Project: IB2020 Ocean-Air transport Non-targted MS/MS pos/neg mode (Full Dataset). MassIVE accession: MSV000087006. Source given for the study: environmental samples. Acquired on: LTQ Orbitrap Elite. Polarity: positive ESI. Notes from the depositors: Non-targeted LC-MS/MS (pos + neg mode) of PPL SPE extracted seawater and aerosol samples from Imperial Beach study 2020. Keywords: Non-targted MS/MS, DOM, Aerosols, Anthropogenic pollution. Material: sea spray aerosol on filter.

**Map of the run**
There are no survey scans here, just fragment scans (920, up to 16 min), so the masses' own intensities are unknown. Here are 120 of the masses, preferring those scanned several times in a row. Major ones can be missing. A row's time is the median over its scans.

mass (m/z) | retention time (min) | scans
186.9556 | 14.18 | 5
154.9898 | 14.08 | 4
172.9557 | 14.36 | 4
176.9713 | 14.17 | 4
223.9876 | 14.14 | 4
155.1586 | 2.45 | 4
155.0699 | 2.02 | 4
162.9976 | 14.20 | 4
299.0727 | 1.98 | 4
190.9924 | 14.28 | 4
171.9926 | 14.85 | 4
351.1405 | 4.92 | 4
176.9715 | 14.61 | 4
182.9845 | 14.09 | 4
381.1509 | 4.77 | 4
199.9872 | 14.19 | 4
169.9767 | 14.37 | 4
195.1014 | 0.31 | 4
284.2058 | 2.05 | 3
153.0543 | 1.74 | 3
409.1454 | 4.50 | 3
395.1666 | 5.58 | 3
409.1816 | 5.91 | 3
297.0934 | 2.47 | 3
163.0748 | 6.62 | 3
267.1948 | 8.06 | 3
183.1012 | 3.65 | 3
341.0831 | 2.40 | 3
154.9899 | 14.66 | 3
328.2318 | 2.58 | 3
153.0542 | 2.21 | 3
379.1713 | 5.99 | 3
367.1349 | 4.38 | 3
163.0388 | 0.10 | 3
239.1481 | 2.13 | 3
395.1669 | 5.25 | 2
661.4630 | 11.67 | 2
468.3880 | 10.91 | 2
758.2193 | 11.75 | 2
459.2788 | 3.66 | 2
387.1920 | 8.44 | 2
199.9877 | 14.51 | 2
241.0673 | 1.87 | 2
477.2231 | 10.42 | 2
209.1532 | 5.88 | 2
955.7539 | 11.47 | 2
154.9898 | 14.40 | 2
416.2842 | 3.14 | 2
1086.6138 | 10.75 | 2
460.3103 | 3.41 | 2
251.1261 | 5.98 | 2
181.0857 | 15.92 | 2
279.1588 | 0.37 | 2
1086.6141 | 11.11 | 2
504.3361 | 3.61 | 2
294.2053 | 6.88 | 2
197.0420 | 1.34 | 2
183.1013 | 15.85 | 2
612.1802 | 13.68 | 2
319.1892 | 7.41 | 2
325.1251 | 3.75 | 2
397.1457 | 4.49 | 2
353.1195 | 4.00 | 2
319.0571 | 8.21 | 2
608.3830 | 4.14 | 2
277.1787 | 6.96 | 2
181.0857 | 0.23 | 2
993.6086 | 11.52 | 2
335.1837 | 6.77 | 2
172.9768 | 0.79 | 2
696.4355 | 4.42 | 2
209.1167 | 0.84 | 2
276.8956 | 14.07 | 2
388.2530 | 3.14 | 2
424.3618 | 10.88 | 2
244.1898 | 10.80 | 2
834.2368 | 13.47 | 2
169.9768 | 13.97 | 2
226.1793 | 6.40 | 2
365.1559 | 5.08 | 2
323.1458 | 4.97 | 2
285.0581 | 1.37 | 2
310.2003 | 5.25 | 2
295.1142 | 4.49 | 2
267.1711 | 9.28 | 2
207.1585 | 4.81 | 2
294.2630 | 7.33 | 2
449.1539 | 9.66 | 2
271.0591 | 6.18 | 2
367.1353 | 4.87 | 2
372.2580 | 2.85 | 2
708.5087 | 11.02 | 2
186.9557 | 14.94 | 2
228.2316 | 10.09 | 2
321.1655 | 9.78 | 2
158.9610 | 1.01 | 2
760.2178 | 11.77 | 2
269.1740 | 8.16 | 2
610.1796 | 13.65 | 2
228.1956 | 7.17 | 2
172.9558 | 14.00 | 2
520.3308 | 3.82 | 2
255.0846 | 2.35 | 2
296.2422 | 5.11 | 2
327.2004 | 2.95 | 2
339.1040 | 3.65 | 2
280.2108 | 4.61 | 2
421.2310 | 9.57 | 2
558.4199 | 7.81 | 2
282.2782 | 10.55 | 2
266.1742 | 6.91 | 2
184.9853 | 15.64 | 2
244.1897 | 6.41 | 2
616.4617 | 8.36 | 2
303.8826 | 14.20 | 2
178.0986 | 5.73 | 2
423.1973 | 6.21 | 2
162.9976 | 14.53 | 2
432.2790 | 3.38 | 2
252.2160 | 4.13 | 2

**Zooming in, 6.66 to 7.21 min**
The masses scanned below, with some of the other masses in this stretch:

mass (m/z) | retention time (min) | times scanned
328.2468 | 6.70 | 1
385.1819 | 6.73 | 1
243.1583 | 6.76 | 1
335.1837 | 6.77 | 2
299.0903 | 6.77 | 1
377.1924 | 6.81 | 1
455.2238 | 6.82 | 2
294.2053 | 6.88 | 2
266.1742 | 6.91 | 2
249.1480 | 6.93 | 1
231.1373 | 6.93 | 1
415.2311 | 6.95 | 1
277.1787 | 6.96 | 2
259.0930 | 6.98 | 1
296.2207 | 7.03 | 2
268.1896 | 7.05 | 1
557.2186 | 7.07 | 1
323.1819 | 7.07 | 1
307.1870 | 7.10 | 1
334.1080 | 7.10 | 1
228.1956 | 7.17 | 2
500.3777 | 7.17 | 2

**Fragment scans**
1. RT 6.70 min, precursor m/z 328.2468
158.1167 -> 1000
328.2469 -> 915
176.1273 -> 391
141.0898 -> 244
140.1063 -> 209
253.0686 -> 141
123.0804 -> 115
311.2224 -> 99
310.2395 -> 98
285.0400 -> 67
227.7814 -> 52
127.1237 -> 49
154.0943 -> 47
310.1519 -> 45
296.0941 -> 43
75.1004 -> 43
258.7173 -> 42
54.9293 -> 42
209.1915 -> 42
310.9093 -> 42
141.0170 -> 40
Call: Likely CC(C)CC1NC(=O)CCCCCCCC(C)OC(=O)CC1O or a close isomer (C18H33NO4, [M+H]+). This scan alone may not settle the call. (p = 0.71).
Ranked candidates for C18H33NO4 [M+H]+:
  0.17 CC(C)CC1NC(=O)CCCCCCCC(C)OC(=O)CC1O
  0.83 none of these
Fragment ions:
  328.2469 precursor
  176.1273 C8H18NO3+ loss of C10H16O
  158.1167 C8H16NO2+ loss of C10H18O2
  141.0898 C8H13O2+ loss of C10H21NO2
  141.0170 C6H5O4+
  140.1063 C8H14NO+ loss of C10H20O3
  123.0804 C8H11O+

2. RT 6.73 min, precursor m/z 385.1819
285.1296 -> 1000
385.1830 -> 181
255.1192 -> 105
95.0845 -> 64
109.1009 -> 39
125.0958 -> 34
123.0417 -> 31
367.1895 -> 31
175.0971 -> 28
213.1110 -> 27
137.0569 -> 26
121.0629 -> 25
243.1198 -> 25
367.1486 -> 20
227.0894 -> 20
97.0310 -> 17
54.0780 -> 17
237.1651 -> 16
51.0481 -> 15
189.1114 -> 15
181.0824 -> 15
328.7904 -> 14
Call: Ion formula probably C17H30NaO8+. This scan alone may not settle the call. (p = 0.73).
Fragment ions:
  385.1830 precursor
  285.1296 C12H22NaO6+ loss of C5H8O2
  255.1192 C11H20NaO5+ loss of C6H10O3
  95.0845 C7H11+

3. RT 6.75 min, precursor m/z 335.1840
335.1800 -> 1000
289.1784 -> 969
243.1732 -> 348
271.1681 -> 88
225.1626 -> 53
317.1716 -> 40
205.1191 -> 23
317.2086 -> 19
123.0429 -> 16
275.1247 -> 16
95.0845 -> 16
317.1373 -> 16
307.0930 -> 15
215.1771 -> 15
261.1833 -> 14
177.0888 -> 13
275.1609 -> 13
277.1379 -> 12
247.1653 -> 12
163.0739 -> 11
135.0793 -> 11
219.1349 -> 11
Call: Mass differences fit CH2O2 to 289.1784. Tentative formulas, best first: C19H27O5+ 0.95. The first would be C19H26O5 as [M+H]+. Under C19H27O5+: fragments: 289.1784 C18H25O3+, 271.1681 C18H23O2+, 243.1732 C17H23O+, 225.1626 C17H21+. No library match.

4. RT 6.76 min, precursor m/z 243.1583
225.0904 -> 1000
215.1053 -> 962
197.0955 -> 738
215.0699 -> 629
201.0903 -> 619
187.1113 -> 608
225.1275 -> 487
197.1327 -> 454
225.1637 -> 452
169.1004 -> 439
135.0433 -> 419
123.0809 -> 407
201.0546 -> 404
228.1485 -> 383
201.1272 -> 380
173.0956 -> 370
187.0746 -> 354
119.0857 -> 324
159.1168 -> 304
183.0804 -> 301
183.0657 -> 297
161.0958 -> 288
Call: The ion is C13H23O4+. Another ion of the same compound would help confirm this.

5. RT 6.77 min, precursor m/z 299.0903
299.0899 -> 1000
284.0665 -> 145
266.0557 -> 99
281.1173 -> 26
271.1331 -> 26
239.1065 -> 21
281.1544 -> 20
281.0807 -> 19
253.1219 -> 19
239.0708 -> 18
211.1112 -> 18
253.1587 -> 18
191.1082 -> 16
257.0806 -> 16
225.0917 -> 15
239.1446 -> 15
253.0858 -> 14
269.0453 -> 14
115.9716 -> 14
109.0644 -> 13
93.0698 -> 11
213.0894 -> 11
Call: C17H15O5+; most likely C17H14O5 as [M+H]+. No structure assigned. (p = 0.73).
Fragment ions:
  299.0899 precursor
  284.0665 C16H12O5+•
  266.0557 C16H10O4+•
  257.0806 C15H13O4+ loss of C2H2O
  213.0894 C14H13O2+ loss of C3H2O3
  211.1112 C15H15O+ loss of C2O4
  109.0644 C7H9O+ loss of C10H6O4
  93.0698 C7H9+

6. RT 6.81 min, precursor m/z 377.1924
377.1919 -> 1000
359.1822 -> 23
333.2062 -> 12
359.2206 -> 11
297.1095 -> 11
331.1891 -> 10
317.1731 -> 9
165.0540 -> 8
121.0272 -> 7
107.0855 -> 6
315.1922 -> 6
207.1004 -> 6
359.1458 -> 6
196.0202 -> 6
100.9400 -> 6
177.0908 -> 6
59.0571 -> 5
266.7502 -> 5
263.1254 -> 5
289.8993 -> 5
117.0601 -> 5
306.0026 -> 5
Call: Ion formula probably C19H30NaO6+.

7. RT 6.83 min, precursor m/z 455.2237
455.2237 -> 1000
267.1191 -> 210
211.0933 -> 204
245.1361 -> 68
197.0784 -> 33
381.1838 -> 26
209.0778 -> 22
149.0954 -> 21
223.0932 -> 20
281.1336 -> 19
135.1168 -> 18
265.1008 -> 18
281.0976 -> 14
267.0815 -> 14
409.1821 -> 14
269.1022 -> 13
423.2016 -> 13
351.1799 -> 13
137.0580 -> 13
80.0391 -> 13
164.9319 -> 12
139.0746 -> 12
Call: C21H36NaO9+; most likely C21H36O9 as [M+Na]+. No structure assigned. (p = 0.93).
Fragment ions:
  455.2237 precursor
  409.1821 C19H30NaO8+ loss of C2H6O
  281.1336 C13H22NaO5+ loss of C8H14O4
  281.0976 C12H18NaO6+ loss of C9H18O3
  267.1191 C12H20NaO5+ loss of C9H16O4
  223.0932 C10H16NaO4+
  211.0933 C9H16NaO4+
  209.0778 C9H14NaO4+
  197.0784 C8H14NaO4+
  149.0954 C10H13O+
  139.0746 C8H11O2+
  135.1168 C10H15+

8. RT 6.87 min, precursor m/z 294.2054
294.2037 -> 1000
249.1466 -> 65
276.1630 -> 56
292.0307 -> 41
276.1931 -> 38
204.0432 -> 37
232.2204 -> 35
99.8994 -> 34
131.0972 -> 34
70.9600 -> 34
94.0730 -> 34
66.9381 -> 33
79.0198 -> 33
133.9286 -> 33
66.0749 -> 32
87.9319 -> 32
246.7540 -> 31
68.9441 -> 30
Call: The ion is C17H28NO3+.

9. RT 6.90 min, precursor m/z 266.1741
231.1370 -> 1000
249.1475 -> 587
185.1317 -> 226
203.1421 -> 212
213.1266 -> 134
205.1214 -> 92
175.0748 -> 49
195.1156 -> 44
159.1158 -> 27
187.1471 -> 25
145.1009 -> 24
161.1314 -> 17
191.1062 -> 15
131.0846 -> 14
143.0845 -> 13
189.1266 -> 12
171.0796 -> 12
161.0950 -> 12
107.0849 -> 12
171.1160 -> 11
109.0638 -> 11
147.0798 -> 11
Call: C15H24NO3+; most likely C15H20O3 as [M+NH4]+. No structure assigned. (p = 0.99). Class: Prenol lipids.
Fragment ions:
  249.1475 C15H21O3+ loss of NH3
  231.1370 C15H19O2+ loss of H2O + NH3
  213.1266 C15H17O+ loss of 2 H2O + NH3
  205.1214 C13H17O2+ loss of C2H7NO
  203.1421 C14H19O+ loss of CH5NO2
  195.1156 C15H15+
  185.1317 C14H17+

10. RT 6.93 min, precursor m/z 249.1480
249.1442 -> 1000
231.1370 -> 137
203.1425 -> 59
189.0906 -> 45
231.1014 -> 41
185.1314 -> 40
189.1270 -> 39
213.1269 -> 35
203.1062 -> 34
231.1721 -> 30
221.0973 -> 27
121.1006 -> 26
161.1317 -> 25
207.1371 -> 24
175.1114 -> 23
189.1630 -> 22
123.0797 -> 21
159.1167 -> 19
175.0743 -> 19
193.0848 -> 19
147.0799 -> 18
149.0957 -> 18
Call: Comes out with scan 9, and the two masses fit one molecule, C15H20O3, as [M+NH4]+ there and [M+H]+ here. C15H20O3, [M+H]+: parthenolide or an isomer (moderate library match). C=C1C(=O)OC2C1CCC(C)=CCCC1(C)OC21 Could also be Terrecyclic Acid (C=C1C(=O)CC2C3CCC(C(=O)O)C12CC3(C)C).
Fragment ions:
  231.1370 C15H19O2+ loss of H2O
  213.1269 C15H17O+ loss of 2 H2O
  203.1425 C14H19O+ loss of CH2O2
  203.1062 C13H15O2+ loss of C2H6O
  189.1270 C13H17O+ loss of C2H4O2
  189.0906 C12H13O2+ loss of C3H8O
  185.1314 C14H17+ loss of CH2O2 + H2O
  175.1114 C12H15O+ loss of C3H6O2
  175.0743 C11H11O2+ loss of C4H10O
  161.1317 C12H17+ loss of C3H4O3
  159.1167 C12H15+ loss of C3H6O3
  147.0799 C10H11O+ loss of C5H10O2
  121.1006 C9H13+ loss of C6H8O3

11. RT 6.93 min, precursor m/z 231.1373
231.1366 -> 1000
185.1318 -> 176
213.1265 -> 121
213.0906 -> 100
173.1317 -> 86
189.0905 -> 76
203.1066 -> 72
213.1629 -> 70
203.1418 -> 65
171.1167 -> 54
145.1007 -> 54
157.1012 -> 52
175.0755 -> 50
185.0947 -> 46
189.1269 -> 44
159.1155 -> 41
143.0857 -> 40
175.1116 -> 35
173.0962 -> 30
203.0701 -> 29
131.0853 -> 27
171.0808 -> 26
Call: Elutes with scan 10, and the two masses fit one molecule, C15H20O3, as [M+H]+ there and [M+H-H2O]+ here. So this ion is probably C15H19O2+.
Fragment ions:
  231.1366 precursor
  213.1265 C15H17O+ loss of H2O
  203.1418 C14H19O+ loss of CO
  203.1066 C13H15O2+ loss of C2H4
  189.1269 C13H17O+ loss of C2H2O
  189.0905 C12H13O2+ loss of C3H6
  185.1318 C14H17+ loss of CH2O2
  185.0947 C13H13O+ loss of C2H6O
  175.1116 C12H15O+ loss of C3H4O
  173.1317 C13H17+ loss of C2H2O2
  173.0962 C12H13O+ loss of C3H6O
  171.1167 C13H15+ loss of C2H4O2
  159.1155 C12H15+ loss of C3H4O2
  157.1012 C12H13+ loss of C3H6O2
  145.1007 C11H13+ loss of C4H6O2
  143.0857 C11H11+ loss of C4H8O2
  131.0853 C10H11+ loss of C5H8O2

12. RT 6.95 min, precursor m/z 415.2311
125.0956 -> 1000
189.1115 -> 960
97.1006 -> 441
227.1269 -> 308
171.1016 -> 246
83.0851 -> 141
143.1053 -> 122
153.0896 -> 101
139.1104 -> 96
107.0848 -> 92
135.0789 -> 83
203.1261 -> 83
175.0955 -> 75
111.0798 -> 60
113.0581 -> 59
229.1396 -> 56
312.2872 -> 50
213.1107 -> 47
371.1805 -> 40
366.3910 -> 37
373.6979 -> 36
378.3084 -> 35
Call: By mass alone: 125.0956 C8H13O+, 111.0798 C7H11O+, 107.0848 C8H11+, 97.1006 C7H13+, 83.0851 C6H11+. No formula scored well. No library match.

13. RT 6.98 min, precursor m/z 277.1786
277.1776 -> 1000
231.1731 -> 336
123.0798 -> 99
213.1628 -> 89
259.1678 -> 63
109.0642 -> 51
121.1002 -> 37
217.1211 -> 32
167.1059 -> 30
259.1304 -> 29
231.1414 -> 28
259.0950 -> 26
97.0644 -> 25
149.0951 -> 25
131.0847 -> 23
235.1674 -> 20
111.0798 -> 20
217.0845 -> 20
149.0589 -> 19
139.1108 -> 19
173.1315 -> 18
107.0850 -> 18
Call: C17H25O3+; most likely C17H24O3 as [M+H]+. No structure assigned. (p = 0.94).
Ranked candidates for C17H24O3 [M+H]+:
  0.43 13-Keto-8(14)-Podocarpen-18-oic acid, CC1(C(=O)O)CCCC2(C)C3CCC(=O)C=C3CCC12
  0.57 none of these
Fragment ions:
  277.1776 precursor
  259.1678 C17H23O2+ loss of H2O
  235.1674 C15H23O2+ loss of C2H2O
  231.1731 C16H23O+ loss of CH2O2
  217.1211 C14H17O2+ loss of C3H8O
  213.1628 C16H21+ loss of CH2O2 + H2O
  173.1315 C13H17+ loss of C4H8O3
  167.1059 C10H15O2+ loss of C7H10O
  149.0951 C10H13O+ loss of C7H12O2
  149.0589 C9H9O2+ loss of C8H16O
  139.1108 C9H15O+ loss of C8H10O2
  131.0847 C10H11+ loss of C7H14O3
  123.0798 C8H11O+ loss of C9H14O2
  121.1002 C9H13+ loss of C8H12O3
  111.0798 C7H11O+ loss of C10H14O2
  109.0642 C7H9O+ loss of C10H16O2
  107.0850 C8H11+ loss of C9H14O3
  97.0644 C6H9O+ loss of C11H16O2

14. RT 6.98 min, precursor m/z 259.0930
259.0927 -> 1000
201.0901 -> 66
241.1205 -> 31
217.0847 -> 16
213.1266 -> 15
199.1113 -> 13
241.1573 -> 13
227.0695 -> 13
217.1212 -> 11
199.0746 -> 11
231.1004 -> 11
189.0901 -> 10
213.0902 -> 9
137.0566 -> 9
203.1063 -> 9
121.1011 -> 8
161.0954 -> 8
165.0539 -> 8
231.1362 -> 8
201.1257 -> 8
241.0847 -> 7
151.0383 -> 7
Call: Ion formula probably C13H16NaO4+. (p = 0.56).
Fragment ions:
  259.0927 precursor
  217.0847 C13H13O3+
  201.0901 C13H13O2+
  199.0746 C13H11O2+
  189.0901 C12H13O2+ loss of CH3NaO2
  165.0539 C9H9O3+ loss of C4H7NaO
  161.0954 C11H13O+ loss of C2H3NaO3
  151.0383 C8H7O3+ loss of C5H9NaO
  137.0566 C6H10NaO2+ loss of C7H6O2
  121.1011 C9H13+ loss of C4H3NaO4

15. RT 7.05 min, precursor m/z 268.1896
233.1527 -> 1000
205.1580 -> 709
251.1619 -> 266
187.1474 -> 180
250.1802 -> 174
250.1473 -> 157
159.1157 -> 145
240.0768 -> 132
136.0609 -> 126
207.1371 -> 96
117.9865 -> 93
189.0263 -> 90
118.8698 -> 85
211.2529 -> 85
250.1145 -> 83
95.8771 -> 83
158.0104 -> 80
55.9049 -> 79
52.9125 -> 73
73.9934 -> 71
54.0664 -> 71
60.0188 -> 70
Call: The ion is C15H26NO3+. (p = 1.00).
Fragment ions:
  233.1527 C15H21O2+ loss of H2O + NH3
  207.1371 C13H19O2+ loss of C2H7NO
  205.1580 C14H21O+ loss of CH5NO2
  187.1474 C14H19+
  159.1157 C12H15+

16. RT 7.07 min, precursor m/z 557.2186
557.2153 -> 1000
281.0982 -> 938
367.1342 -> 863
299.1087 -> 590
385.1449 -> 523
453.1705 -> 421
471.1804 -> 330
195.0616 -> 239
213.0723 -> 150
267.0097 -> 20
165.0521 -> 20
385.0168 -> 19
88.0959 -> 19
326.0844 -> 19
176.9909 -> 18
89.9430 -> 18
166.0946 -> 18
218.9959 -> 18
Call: Likely CC(O)CC(=O)OC(C)CC(=O)OC(C)CC(=O)OC(C)CC(=O)OC(C)CC(=O)OC(C)CC(=O)O (C24H38O13, [M+Na]+). (p = 0.79). Class: Carboxylic acids and derivatives.
Ranked candidates for C24H38O13 [M+Na]+:
  0.79 CC(O)CC(=O)OC(C)CC(=O)OC(C)CC(=O)OC(C)CC(=O)OC(C)CC(=O)OC(C)CC(=O)O
  0.21 none of these
Fragment ions:
  557.2153 precursor
  471.1804 C20H32NaO11+ loss of C4H6O2
  453.1705 C20H30NaO10+ loss of C4H8O3
  385.1449 C16H26NaO9+ loss of C8H12O4
  367.1342 C16H24NaO8+ loss of C8H14O5
  299.1087 C12H20NaO7+
  281.0982 C12H18NaO6+
  213.0723 C8H14NaO5+
  195.0616 C8H12NaO4+

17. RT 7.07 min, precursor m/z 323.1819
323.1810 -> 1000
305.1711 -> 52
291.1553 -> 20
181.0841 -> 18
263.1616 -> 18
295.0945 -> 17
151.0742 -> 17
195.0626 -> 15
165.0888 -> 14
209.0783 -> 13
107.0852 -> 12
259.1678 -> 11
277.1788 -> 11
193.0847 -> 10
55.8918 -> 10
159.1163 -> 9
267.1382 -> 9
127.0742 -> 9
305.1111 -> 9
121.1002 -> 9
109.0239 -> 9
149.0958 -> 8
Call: Ion formula probably C16H28NaO5+. (p = 0.60).
Fragment ions:
  323.1810 precursor
  305.1711 C16H26NaO4+ loss of H2O
  291.1553 C15H24NaO4+ loss of CH4O
  209.0783 C9H14NaO4+ loss of C7H14O
  195.0626 C8H12NaO4+ loss of C8H16O
  181.0841 C10H13O3+
  159.1163 C12H15+
  151.0742 C9H11O2+
  149.0958 C10H13O+
  127.0742 C7H11O2+ loss of C9H17NaO3
  121.1002 C9H13+
  107.0852 C8H11+

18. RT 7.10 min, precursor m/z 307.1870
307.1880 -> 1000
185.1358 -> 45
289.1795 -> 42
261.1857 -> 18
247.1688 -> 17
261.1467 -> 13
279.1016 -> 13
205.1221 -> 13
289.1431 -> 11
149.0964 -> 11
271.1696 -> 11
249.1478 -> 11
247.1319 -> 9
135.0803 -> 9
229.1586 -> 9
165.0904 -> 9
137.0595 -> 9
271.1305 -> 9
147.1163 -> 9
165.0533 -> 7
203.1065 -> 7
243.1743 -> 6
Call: The ion is C16H28NaO4+. Another ion of the same compound would help confirm this.

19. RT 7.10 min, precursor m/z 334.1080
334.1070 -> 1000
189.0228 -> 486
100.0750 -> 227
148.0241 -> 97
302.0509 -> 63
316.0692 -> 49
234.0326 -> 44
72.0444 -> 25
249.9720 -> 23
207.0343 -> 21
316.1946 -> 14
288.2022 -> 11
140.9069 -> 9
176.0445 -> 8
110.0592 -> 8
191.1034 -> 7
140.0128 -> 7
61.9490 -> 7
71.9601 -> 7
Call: By mass alone: 100.0750 C5H10NO+, 72.0444 C3H6NO+. No formula scored well. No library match.

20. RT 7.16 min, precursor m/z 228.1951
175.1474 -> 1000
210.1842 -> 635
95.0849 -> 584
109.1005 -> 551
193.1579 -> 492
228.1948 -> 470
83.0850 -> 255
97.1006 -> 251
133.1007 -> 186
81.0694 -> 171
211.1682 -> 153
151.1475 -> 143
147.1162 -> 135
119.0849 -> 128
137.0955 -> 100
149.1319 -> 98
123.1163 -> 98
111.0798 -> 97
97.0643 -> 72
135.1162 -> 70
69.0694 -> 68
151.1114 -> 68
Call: The ion is C13H26NO2+. (p = 1.00). Class: Fatty Acyls.
Fragment ions:
  228.1948 precursor
  211.1682 C13H23O2+ loss of NH3
  210.1842 C13H24NO+ loss of H2O
  193.1579 C13H21O+ loss of H2O + NH3
  175.1474 C13H19+ loss of 2 H2O + NH3
  151.1475 C11H19+ loss of C2H7NO2
  151.1114 C10H15O+
  149.1319 C11H17+
  147.1162 C11H15+
  135.1162 C10H15+
  133.1007 C10H13+
  123.1163 C9H15+ loss of C4H11NO2
  119.0849 C9H11+
  111.0798 C7H11O+ loss of C6H15NO
  109.1005 C8H13+ loss of C5H13NO2
  97.1006 C7H13+ loss of C6H13NO2
  97.0643 C6H9O+ loss of C7H17NO
  95.0849 C7H11+ loss of C6H15NO2
  83.0850 C6H11+ loss of C7H15NO2
  81.0694 C6H9+ loss of C7H17NO2
  69.0694 C5H9+ loss of C8H17NO2

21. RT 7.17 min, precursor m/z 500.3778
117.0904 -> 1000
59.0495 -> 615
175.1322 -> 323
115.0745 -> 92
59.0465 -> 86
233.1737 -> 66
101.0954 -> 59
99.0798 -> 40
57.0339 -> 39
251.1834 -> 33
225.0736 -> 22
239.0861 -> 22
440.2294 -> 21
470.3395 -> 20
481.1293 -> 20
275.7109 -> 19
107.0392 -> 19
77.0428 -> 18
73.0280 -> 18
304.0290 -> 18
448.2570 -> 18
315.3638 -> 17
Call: Likely PPG (8), CC(O)COC(C)COC(C)COC(C)COC(C)COC(C)COC(C)COC(C)CO (C24H50O9, [M+NH4]+). (p = 0.85). Class: Organooxygen compounds.
Ranked candidates for C24H50O9 [M+NH4]+:
  0.85 PPG (8), CC(O)COC(C)COC(C)COC(C)COC(C)COC(C)COC(C)COC(C)CO
  0.15 none of these
Fragment ions:
  233.1737 C12H25O4+
  175.1322 C9H19O3+
  117.0904 C6H13O2+
  115.0745 C6H11O2+
  101.0954 C6H13O+
  59.0495 C3H7O+

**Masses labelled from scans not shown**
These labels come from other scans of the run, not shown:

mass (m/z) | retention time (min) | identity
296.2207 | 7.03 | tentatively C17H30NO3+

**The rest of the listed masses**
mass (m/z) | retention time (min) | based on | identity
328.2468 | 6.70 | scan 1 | likely CC(C)CC1NC(=O)CCCCCCCC(C)OC(=O)CC1O or an isomer, C18H33NO4 [M+H]+
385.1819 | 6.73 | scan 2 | tentatively C17H30NaO8+
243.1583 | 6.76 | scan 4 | probably C13H23O4+
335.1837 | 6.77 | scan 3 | unknown
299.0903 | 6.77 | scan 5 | probably C17H14O5 [M+H]+
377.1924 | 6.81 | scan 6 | tentatively C19H30NaO6+
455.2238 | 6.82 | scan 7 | probably C21H36O9 [M+Na]+
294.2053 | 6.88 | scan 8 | probably C17H28NO3+
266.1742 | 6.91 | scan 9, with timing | probably [M+NH4]+ of the molecule that gives 249.1480 (tentatively parthenolide or an isomer)
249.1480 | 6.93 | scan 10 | tentatively parthenolide or an isomer, C15H20O3 [M+H]+
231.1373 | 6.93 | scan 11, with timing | probably [M+H-H2O]+ of the molecule that gives 249.1480 (tentatively parthenolide or an isomer)
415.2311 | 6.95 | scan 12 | unknown
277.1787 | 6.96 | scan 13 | probably C17H24O3 [M+H]+
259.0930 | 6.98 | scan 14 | tentatively C13H16NaO4+
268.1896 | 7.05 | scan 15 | C15H26NO3+
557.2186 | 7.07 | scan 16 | likely CC(O)CC(=O)OC(C)CC(=O)OC(C)CC(=O)OC(C)CC(=O)OC(C)CC(=O)OC(C)CC(=O)O, C24H38O13 [M+Na]+, usually a lab contaminant
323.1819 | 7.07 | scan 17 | tentatively C16H28NaO5+
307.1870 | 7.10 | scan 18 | probably C16H28NaO4+
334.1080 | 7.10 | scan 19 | unknown
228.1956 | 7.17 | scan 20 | C13H26NO2+
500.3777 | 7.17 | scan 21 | likely PPG (8), C24H50O9 [M+NH4]+, usually a lab contaminant

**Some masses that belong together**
- At 6.93 min, 3 masses probably come from one molecule, tentatively parthenolide or an isomer (C15H20O3): 249.1480 [M+H]+, 266.1742 [M+NH4]+ and 231.1373 [M+H-H2O]+.